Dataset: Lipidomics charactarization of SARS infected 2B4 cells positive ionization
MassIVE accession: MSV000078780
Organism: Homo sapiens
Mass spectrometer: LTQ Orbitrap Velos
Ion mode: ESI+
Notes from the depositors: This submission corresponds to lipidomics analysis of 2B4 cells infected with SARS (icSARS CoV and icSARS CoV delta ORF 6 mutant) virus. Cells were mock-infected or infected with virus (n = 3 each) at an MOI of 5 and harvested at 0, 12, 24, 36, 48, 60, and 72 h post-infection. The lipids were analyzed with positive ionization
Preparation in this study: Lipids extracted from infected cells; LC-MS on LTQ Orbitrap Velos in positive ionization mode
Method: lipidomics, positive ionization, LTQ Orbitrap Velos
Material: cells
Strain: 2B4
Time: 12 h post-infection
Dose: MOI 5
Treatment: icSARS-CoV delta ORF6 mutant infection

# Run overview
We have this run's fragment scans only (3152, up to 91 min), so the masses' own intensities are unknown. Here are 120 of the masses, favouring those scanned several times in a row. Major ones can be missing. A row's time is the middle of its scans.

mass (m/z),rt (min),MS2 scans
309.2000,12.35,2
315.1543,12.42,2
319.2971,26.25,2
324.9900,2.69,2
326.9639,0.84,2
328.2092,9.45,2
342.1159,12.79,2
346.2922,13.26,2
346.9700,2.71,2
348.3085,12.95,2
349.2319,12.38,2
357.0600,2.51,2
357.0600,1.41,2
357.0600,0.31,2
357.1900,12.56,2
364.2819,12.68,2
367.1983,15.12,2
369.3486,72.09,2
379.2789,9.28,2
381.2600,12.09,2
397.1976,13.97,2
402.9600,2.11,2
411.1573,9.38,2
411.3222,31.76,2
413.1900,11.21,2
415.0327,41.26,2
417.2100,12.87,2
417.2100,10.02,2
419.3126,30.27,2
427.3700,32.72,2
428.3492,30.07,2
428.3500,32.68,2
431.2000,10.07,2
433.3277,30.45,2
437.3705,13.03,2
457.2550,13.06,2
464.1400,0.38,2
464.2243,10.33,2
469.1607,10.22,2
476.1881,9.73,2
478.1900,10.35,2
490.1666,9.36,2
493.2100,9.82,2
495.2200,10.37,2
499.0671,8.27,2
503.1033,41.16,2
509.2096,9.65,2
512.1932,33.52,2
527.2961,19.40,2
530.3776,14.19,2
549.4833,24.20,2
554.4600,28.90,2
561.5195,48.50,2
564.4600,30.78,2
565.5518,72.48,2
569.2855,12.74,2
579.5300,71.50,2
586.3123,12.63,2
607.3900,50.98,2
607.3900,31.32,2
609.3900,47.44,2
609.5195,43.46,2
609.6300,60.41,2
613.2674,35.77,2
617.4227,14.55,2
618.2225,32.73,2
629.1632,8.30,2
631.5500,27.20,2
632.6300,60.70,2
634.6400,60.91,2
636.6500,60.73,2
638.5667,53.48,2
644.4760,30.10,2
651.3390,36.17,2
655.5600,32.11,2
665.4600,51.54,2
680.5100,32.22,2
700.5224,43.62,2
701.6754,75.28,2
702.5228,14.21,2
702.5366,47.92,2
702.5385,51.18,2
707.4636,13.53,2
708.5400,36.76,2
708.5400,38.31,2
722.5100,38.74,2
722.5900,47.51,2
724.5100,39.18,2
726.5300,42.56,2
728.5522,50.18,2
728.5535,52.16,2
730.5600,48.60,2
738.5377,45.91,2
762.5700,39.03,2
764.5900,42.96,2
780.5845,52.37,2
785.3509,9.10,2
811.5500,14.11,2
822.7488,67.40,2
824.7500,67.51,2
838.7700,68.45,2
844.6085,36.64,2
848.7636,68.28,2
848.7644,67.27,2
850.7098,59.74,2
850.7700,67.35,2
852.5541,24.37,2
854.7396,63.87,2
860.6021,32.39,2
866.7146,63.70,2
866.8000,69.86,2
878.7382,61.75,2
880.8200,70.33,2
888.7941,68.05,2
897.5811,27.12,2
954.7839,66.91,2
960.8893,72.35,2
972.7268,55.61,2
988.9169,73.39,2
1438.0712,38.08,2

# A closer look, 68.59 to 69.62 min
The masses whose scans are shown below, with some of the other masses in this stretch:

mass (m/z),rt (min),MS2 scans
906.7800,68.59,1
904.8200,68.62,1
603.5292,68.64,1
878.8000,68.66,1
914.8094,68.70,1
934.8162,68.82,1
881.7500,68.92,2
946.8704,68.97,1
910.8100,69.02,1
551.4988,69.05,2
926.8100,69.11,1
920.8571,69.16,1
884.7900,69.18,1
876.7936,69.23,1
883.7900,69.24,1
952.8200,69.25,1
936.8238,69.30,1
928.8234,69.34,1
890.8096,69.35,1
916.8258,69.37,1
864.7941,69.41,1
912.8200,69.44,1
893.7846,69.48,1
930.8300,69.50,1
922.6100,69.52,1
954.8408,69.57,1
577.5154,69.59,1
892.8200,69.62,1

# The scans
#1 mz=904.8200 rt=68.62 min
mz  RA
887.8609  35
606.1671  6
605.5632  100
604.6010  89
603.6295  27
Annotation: Tentative composition C57H108NO6+. The selected precursor is its M+2 isotope peak.

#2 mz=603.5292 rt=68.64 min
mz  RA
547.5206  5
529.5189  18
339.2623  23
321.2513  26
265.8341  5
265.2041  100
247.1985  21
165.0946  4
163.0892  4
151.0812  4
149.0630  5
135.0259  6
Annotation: Tentative composition C39H71O4+. A better scan would help confirm this. Much of the strong signal is not assigned to this ion.

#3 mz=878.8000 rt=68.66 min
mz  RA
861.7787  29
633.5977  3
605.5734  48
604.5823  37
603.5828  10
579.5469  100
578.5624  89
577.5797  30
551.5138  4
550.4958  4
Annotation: Tentative composition C55H106NO6+. The selected precursor is its M+2 isotope peak.

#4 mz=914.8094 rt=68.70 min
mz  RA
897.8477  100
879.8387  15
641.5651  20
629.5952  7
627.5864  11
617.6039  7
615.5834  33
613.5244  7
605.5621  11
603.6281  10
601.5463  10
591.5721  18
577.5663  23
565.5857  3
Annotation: Tentative composition C58H108NO6+.

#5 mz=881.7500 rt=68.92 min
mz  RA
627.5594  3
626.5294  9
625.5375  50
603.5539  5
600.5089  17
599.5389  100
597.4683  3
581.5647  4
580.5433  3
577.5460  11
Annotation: Ion formula C55H102NaO6+; adduct and structure open. A better scan would help confirm this.

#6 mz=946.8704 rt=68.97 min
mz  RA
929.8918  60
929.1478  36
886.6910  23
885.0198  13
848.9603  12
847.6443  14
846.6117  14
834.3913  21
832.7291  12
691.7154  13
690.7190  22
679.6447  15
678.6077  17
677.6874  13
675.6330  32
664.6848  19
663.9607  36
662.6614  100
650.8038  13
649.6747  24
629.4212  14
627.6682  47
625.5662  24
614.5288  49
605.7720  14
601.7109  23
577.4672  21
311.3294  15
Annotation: Tentative composition C60H116NO6+. A better scan would help confirm this.

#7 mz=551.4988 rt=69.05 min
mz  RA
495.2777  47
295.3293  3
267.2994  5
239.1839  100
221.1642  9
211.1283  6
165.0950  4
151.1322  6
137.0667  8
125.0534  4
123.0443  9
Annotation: Ion formula C35H67O4+; adduct and structure open. A better scan would help confirm this.

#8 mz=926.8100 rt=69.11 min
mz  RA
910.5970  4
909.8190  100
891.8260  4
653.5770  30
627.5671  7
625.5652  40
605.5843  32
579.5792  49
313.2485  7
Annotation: Ion formula C59H108NO6+; adduct and structure open.

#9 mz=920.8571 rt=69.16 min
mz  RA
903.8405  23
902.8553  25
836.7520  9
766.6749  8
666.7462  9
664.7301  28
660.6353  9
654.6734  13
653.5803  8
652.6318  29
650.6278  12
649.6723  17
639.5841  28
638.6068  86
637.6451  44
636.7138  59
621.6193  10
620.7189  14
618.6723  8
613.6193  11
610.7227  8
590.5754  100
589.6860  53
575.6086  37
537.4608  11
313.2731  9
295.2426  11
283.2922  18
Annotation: Ion formula C58H114NO6+; adduct and structure open.

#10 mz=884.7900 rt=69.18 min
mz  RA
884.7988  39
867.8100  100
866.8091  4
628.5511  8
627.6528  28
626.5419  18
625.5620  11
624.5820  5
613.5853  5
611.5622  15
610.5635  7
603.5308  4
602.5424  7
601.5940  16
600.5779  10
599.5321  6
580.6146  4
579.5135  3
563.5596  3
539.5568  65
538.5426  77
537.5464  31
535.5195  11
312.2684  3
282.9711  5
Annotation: Tentative composition C57H104NO5+. The selected precursor is its M+2 isotope peak.

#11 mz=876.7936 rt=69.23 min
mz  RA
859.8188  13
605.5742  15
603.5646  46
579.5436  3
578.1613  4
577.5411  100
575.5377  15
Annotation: Tentative composition C55H106NO6+.
Peak formulas, by exact mass: 575.5377: C38H71O3+; 603.5646: C40H75O3+

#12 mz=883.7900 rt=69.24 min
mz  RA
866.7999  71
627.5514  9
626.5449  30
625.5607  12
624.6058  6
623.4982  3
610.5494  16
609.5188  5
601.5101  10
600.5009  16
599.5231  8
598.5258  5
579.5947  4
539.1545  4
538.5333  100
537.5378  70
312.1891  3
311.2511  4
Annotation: Tentative composition C57H104NO5+. The selected precursor is its M+1 isotope peak.

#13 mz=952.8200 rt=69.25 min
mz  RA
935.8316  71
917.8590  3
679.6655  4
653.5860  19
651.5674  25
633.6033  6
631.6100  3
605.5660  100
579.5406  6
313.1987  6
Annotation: Tentative composition C61H110NO6+. A better scan would help confirm this.

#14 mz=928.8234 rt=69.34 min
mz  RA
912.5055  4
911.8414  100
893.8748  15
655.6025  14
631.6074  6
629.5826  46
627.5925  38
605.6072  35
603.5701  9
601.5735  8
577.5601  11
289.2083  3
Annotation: Ion formula C59H110NO6+; adduct and structure open. A better scan would help confirm this.

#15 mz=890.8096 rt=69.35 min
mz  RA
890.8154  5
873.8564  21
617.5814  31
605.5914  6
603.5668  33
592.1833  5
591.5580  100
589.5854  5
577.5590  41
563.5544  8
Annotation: Tentative composition C56H108NO6+. A better scan would help confirm this.

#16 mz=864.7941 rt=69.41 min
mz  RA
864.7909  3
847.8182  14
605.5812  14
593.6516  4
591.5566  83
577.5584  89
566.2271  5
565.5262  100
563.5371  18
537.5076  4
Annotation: Ion formula C54H106NO6+; adduct and structure open. A better scan would help confirm this.

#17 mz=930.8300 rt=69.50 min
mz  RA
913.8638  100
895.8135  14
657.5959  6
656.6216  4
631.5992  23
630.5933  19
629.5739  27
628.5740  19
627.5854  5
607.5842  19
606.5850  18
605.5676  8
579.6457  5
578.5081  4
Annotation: Ion formula C59H110NO6+; adduct and structure open. The selected precursor is its M+2 isotope peak.

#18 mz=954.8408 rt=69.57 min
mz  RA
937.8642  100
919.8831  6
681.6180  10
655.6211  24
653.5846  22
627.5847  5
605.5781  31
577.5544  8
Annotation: Tentative composition C61H112NO6+. A better scan would help confirm this. Much of the strong signal is not assigned to this ion.

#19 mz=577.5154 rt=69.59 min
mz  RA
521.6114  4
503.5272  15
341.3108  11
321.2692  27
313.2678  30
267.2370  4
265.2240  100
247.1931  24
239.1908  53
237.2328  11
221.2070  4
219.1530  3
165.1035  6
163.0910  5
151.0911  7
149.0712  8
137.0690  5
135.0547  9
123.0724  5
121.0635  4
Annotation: Tentative composition C37H69O4+. A better scan would help confirm this.

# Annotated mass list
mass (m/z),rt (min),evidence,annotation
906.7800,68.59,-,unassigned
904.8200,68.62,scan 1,perhaps an isotope peak of C57H108NO6+
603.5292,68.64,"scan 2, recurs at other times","tentatively C39H71O4+ (the spectrum may be mixed) (perhaps background, or a peak's tail)"
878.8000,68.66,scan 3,perhaps an isotope peak of C55H106NO6+
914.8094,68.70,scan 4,tentatively C58H108NO6+
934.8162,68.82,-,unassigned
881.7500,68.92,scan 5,probably C55H102NaO6+
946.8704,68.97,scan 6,tentatively C60H116NO6+
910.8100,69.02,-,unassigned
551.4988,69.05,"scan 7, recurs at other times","probably C35H67O4+ (perhaps background, or a peak's tail)"
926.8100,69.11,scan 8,probably C59H108NO6+
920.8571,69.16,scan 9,probably C58H114NO6+
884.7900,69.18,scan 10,perhaps an isotope peak of C57H104NO5+
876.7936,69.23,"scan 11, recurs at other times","tentatively C55H106NO6+ (perhaps background, or a peak's tail)"
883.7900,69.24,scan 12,perhaps an isotope peak of C57H104NO5+
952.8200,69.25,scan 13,tentatively C61H110NO6+
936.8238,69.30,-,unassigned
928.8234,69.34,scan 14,probably C59H110NO6+
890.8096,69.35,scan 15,tentatively C56H108NO6+
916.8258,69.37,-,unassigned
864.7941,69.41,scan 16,probably C54H106NO6+
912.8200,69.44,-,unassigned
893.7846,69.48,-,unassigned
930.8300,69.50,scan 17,perhaps an isotope peak of C59H110NO6+
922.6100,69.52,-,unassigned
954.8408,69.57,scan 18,tentatively C61H112NO6+ (the spectrum may be mixed)
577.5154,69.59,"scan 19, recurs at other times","tentatively C37H69O4+ (perhaps background, or a peak's tail)"
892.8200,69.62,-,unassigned